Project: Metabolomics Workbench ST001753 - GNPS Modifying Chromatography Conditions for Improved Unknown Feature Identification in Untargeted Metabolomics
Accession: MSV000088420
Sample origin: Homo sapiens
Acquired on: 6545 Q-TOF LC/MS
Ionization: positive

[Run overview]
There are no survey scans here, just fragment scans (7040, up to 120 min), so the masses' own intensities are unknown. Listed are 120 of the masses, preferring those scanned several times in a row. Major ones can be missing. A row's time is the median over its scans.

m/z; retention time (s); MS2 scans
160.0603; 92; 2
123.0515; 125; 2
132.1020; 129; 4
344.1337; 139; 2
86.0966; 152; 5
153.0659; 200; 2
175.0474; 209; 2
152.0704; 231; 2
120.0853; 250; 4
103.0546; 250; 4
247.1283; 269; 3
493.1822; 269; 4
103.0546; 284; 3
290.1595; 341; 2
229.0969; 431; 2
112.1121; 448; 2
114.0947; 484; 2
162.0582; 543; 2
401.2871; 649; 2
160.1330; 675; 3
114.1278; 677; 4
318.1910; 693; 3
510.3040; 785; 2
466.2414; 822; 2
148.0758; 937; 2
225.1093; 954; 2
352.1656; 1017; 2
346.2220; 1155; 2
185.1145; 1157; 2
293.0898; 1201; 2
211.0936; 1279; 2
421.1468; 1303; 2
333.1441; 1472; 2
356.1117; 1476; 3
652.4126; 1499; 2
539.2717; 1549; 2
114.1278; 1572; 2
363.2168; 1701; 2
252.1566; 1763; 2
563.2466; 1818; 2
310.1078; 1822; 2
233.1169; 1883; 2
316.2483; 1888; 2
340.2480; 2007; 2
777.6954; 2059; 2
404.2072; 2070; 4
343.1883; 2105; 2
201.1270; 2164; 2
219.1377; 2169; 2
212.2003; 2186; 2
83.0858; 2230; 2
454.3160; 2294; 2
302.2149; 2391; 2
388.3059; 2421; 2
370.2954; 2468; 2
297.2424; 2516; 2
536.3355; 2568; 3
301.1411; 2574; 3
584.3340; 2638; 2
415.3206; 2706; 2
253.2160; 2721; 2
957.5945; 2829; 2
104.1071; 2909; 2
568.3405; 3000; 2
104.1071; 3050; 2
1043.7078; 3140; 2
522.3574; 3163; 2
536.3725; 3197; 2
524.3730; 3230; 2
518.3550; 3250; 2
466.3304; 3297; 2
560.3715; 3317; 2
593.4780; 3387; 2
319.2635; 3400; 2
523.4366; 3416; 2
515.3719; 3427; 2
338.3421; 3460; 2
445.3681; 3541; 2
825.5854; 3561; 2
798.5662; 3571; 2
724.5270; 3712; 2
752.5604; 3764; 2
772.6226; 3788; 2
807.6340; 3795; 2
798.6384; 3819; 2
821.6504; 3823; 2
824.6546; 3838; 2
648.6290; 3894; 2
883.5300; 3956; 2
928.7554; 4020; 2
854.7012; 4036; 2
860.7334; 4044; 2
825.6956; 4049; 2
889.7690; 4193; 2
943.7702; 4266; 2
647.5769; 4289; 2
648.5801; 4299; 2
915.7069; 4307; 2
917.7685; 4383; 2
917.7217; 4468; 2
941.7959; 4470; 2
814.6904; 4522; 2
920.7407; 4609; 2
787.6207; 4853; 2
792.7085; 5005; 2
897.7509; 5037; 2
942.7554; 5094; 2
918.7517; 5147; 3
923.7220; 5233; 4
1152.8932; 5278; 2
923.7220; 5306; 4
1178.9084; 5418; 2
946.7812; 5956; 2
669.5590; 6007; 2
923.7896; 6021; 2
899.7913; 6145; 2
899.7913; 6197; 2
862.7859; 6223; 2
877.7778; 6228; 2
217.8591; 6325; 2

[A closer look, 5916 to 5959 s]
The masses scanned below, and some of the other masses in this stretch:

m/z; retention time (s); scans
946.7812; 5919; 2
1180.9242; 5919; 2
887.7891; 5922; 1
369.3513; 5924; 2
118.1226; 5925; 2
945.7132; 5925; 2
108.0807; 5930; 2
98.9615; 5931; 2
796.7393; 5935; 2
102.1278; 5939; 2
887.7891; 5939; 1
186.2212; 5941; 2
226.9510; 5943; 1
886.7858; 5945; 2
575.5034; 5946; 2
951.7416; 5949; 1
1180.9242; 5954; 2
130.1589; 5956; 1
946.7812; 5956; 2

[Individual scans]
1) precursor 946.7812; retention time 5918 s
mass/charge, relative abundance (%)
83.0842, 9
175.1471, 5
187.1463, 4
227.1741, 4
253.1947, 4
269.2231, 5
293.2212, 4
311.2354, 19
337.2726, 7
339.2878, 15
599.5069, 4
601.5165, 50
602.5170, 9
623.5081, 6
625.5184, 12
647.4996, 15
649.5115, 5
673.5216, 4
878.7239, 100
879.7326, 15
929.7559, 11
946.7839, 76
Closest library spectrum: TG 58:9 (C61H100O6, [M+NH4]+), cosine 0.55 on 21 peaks; too weak to name it. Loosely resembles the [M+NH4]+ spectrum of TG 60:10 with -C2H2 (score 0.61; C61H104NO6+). No formula scored well. Neutral losses: NH3 to 929.7559.

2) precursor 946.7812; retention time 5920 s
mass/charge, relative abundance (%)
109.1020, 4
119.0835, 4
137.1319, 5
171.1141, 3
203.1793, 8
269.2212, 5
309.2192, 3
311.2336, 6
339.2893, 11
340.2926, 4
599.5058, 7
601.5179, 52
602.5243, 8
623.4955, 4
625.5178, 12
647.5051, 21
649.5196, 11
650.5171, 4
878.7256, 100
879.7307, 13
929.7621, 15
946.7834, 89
Formula only (level 4): ion C61H104NO6+; adduct uncertain.
Peak formulas, by exact mass: 137.1319 C10H17+; 203.1793 C15H23+; 339.2893 C21H39O3+; 601.5179 C39H69O4+; 625.5178 C41H69O4+; 647.5051 C43H67O4+; 649.5196 C43H69O4+; 878.7256 C56H96NO6+ loss of C5H8; 946.7834 C61H104NO6+ (precursor)

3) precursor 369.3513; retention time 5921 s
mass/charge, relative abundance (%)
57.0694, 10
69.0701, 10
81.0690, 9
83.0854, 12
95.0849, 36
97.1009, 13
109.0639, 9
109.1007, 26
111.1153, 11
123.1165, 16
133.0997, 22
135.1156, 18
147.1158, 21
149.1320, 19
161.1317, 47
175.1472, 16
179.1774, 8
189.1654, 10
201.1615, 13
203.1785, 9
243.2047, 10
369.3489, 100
Ion formula C27H45+; adduct and structure open.
Peak formulas, by exact mass: 57.0694 C4H9+; 69.0701 C5H9+; 81.0690 C6H9+; 83.0854 C6H11+; 95.0849 C7H11+; 97.1009 C7H13+; 109.1007 C8H13+; 123.1165 C9H15+; 135.1156 C10H15+; 147.1158 C11H15+; 149.1320 C11H17+; 161.1317 C12H17+; 175.1472 C13H19+ loss of C14H26; 203.1785 C15H23+ loss of C12H22; 369.3489 C27H45+ (precursor)

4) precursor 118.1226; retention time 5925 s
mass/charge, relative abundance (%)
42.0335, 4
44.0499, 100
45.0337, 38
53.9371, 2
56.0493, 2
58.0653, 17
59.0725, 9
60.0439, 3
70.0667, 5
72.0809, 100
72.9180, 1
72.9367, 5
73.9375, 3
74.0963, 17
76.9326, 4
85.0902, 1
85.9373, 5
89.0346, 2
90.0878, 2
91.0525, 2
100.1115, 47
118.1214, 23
[M+H]+, C6H15NO, CCN(CC)CCO, N,N-Diethylethanolamine [level 2].
Peak formulas, by exact mass: 44.0499 C2H6N+ loss of C4H10O; 45.0337 C2H5O+ loss of C4H11N; 56.0493 C3H6N+; 58.0653 C3H8N+ loss of C3H8O; 72.0809 C4H10N+ loss of C2H6O; 74.0963 C4H12N+ loss of C2H4O; 100.1115 C6H14N+ loss of H2O; 118.1214 C6H16NO+ (precursor)

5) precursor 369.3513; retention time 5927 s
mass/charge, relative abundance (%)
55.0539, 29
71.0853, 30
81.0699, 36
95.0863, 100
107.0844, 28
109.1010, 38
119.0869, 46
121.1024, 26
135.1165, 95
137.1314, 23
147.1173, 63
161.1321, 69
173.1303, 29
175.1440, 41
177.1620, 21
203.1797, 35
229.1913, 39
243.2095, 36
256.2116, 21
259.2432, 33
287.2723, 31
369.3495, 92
Ion formula C27H45+; adduct and structure open.
Peak formulas, by exact mass: 55.0539 C4H7+; 71.0853 C5H11+; 81.0699 C6H9+; 95.0863 C7H11+; 107.0844 C8H11+; 109.1010 C8H13+; 135.1165 C10H15+; 137.1314 C10H17+; 147.1173 C11H15+; 161.1321 C12H17+; 203.1797 C15H23+ loss of C12H22; 243.2095 C18H27+ loss of C9H18; 287.2723 C21H35+ loss of C6H10; 369.3495 C27H45+ (precursor)
Chance of each structure for C27H46O [M+H-H2O]+: Cholesterol, CC(C)CCCC(C)C1CCC2C3CC=C4CC(O)CCC4(C)C3CCC12C, p=0.23; 5alpha-cholest-7-en-3beta-ol, CC(C)CCCC(C)C1CCC2C3=CCC4CC(O)CCC4(C)C3CCC21C, p=0.12; CC(C)CCCC(C)C1CCC2C3C(CCC12C)C1(C)CCC(O)CC12CC32, p=0.04; not listed, p=0.61

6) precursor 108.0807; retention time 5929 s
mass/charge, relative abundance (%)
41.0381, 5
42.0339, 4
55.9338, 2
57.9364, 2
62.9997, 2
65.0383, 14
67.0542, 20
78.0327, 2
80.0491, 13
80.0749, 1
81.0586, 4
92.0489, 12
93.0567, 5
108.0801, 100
C7H9N, [M+H]+: 2,6-Dimethylpyridine or an isomer (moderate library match). Cc1cccc(C)n1.
Peak formulas, by exact mass: 41.0381 C3H5+ loss of C4H5N; 42.0339 C2H4N+ loss of C5H6; 65.0383 C5H5+ loss of C2H5N; 67.0542 C5H7+ loss of C2H3N; 80.0491 C5H6N+ loss of C2H4; 92.0489 C6H6N+ loss of CH4; 93.0567 C6H7N+•; 108.0801 C7H10N+ (precursor)

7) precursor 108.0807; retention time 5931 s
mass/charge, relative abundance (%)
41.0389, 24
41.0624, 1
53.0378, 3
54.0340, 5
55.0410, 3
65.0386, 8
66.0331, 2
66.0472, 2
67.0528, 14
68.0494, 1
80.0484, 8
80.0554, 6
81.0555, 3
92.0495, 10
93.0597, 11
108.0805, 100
Ion formula C7H10N+; adduct and structure open.
Peak formulas, by exact mass: 41.0389 C3H5+ loss of C4H5N; 53.0378 C4H5+ loss of C3H5N; 54.0340 C3H4N+ loss of C4H6; 65.0386 C5H5+ loss of C2H5N; 66.0331 C4H4N+ loss of C3H6; 68.0494 C4H6N+ loss of C3H4; 80.0484 C5H6N+ loss of C2H4; 92.0495 C6H6N+ loss of CH4; 108.0805 C7H10N+ (precursor)

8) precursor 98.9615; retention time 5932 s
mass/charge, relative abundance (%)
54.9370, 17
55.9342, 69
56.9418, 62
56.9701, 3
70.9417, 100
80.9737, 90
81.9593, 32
Likely inorganic or metal-containing ion.

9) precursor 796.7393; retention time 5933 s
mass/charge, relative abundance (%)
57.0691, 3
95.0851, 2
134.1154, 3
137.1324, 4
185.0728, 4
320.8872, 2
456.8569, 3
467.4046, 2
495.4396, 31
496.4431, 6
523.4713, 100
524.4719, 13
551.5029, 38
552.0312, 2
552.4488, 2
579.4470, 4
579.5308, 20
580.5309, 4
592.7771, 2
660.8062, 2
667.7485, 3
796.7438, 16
Level 3: TG 46:0 | C49H94O6 | [M+NH4]+.
Peak formulas, by exact mass: 495.4396 C31H59O4+; 523.4713 C33H63O4+; 551.5029 C35H67O4+; 579.5308 C37H71O4+; 796.7438 C49H98NO6+ (precursor)

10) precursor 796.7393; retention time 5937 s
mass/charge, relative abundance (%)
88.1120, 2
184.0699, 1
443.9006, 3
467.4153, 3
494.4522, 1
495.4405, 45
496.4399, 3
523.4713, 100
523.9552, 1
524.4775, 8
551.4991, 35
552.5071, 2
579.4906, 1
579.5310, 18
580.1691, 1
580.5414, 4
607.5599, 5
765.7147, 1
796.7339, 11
Lipid: TG 46:0 (C49H94O6, [M+NH4]+).
Peak formulas, by exact mass: 495.4405 C31H59O4+; 523.4713 C33H63O4+; 579.5310 C37H71O4+; 796.7339 C49H98NO6+ (precursor)

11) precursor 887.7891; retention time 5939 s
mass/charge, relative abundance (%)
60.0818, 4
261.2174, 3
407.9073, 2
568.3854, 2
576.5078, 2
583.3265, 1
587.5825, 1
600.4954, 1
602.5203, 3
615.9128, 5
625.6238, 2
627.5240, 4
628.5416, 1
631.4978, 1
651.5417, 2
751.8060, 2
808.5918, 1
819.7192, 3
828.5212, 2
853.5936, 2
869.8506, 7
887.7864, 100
Ion formula probably C56H104NO6+. The selected precursor is its M+1 isotope peak.

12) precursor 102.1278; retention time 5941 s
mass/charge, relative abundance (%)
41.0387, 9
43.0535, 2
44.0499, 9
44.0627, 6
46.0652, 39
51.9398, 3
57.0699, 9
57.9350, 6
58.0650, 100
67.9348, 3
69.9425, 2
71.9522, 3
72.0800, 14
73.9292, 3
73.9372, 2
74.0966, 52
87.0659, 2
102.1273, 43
Tentatively Triethylamine, CCN(CC)CC or a related isomer (C6H15N, [M+H]+).
Peak formulas, by exact mass: 41.0387 C3H5+; 44.0499 C2H6N+ loss of C4H10; 46.0652 C2H8N+ loss of C4H8; 57.0699 C4H9+ loss of C2H7N; 58.0650 C3H8N+ loss of C3H8; 72.0800 C4H10N+ loss of C2H6; 74.0966 C4H12N+ loss of C2H4; 102.1273 C6H16N+ (precursor)
Chance of each structure for C6H15N [M+H]+: Triethylamine, CCN(CC)CC, p=0.47; not listed, p=0.53

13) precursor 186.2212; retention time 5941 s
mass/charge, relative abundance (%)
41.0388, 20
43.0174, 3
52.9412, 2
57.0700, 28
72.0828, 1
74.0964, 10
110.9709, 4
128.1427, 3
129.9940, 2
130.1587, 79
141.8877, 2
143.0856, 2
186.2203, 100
Ion formula C12H28N+; adduct and structure open.
Peak formulas, by exact mass: 41.0388 C3H5+; 57.0700 C4H9+ loss of C8H19N; 74.0964 C4H12N+ loss of C8H16; 130.1587 C8H20N+ loss of C4H8; 186.2203 C12H28N+ (precursor)

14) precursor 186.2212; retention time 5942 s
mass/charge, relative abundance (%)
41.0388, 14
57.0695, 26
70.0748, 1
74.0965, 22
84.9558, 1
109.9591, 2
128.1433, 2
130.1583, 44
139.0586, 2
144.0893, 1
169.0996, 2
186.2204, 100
Ion formula C12H28N+; adduct and structure open.
Peak formulas, by exact mass: 41.0388 C3H5+; 57.0695 C4H9+ loss of C8H19N; 74.0965 C4H12N+ loss of C8H16; 130.1583 C8H20N+ loss of C4H8; 186.2204 C12H28N+ (precursor)

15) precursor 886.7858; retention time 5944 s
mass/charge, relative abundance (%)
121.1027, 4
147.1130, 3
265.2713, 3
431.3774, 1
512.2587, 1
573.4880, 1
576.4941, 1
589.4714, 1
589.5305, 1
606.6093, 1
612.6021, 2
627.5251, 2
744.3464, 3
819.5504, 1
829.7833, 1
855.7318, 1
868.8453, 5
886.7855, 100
Ion formula probably C56H104NO6+.

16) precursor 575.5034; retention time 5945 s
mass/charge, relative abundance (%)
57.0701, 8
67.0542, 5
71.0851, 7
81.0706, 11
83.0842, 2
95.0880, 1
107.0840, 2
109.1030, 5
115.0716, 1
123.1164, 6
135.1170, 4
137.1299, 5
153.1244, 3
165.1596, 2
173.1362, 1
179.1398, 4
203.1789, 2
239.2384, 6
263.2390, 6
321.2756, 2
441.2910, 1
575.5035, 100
Ion formula C37H67O4+; adduct and structure open. A better scan would help confirm this.
Peak formulas, by exact mass: 57.0701 C4H9+; 67.0542 C5H7+; 71.0851 C5H11+; 81.0706 C6H9+; 123.1164 C9H15+; 135.1170 C10H15+; 203.1789 C15H23+; 575.5035 C37H67O4+ (precursor)

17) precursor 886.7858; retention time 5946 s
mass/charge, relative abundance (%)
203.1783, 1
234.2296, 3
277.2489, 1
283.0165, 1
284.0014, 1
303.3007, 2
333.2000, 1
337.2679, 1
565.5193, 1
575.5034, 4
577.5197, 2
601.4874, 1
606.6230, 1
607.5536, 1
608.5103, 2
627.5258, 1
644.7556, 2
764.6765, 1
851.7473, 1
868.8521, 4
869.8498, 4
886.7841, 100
Ion formula C56H104NO6+; adduct and structure open.

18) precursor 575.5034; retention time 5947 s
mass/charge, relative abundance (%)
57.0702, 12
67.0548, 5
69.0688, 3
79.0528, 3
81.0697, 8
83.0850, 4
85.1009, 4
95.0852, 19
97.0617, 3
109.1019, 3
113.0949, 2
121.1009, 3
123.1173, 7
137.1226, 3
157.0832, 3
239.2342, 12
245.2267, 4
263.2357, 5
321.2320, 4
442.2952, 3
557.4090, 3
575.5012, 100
Ion formula C37H67O4+; adduct and structure open.
Peak formulas, by exact mass: 57.0702 C4H9+; 67.0548 C5H7+; 69.0688 C5H9+; 81.0697 C6H9+; 83.0850 C6H11+; 85.1009 C6H13+; 95.0852 C7H11+; 109.1019 C8H13+; 113.0949 C7H13O+; 121.1009 C9H13+; 123.1173 C9H15+; 245.2267 C18H29+; 263.2357 C18H31O+; 575.5012 C37H67O4+ (precursor)

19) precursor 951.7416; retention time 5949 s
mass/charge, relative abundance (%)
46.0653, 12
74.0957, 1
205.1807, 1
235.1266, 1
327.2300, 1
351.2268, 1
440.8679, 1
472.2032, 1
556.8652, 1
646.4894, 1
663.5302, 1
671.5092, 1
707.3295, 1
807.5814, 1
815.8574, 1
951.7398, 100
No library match. No formula scored well. Fragments with one fitting formula: 74.0957 C4H12N+, 46.0653 C2H8N+.

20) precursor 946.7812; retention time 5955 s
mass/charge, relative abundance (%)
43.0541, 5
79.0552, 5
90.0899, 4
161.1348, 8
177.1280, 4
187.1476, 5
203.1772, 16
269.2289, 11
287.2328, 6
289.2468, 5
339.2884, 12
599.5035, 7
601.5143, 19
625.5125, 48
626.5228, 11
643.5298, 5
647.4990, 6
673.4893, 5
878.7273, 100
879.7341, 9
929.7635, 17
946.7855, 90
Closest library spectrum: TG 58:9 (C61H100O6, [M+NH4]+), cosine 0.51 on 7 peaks; too weak to name it. No formula scored well.

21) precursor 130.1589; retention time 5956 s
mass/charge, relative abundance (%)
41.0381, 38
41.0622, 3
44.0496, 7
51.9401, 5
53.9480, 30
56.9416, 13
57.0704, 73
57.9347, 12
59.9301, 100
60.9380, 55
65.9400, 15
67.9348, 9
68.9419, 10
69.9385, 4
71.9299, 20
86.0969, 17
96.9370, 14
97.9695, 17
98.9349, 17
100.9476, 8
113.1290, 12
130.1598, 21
Ion formula C8H20N+; adduct and structure open. Much of the strong signal is not assigned to this ion.

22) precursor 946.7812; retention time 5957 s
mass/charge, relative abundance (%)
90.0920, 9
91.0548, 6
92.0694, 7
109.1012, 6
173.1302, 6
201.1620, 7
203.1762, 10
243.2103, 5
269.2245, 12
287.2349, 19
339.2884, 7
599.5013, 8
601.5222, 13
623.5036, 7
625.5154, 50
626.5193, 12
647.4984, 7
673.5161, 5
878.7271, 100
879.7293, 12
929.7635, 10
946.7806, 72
triacylglycerol; TG 58:9; C61H100O6; [M+NH4]+. Sum composition; the individual chains are not resolved.
Peak formulas, by exact mass: 90.0920 C4H12NO+; 91.0548 C7H7+; 92.0694 C3H10NO2+; 109.1012 C8H13+; 243.2103 C18H27+; 339.2884 C21H39O3+; 599.5013 C39H67O4+; 601.5222 C42H67NO+•; 623.5036 C41H67O4+; 625.5154 C41H69O4+; 673.5161 C45H69O4+; 946.7806 C61H104NO6+ (precursor)

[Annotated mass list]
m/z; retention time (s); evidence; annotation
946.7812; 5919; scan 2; C61H104NO6+
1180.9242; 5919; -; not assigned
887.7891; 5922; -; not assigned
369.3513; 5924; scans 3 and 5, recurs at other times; C27H45+ (perhaps background, or a peak's tail)
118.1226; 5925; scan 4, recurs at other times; putatively N,N-Diethylethanolamine, C6H15NO [M+H]+, usually a lab contaminant (perhaps background, or a peak's tail)
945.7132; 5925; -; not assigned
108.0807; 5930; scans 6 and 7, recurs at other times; tentatively 2,6-Dimethylpyridine or an isomer, C7H9N [M+H]+, usually a lab contaminant (perhaps background, or a peak's tail)
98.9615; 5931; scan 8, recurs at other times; probably an inorganic or metal-containing ion (perhaps background, or a peak's tail)
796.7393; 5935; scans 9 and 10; TG 46:0, C49H94O6 [M+NH4]+
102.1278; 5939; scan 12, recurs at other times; tentatively Triethylamine or an isomer, C6H15N [M+H]+, usually a lab contaminant (perhaps background, or a peak's tail)
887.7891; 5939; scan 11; perhaps an isotope peak of C56H104NO6+
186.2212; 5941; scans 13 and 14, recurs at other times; C12H28N+ (perhaps background, or a peak's tail)
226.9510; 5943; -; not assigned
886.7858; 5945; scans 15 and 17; tentatively C56H104NO6+
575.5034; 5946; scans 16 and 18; probably C37H67O4+
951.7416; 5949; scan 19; not assigned
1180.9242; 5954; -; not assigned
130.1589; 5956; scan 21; probably C8H20N+ (the spectrum may be mixed)
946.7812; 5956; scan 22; TG 58:9, C61H100O6 [M+NH4]+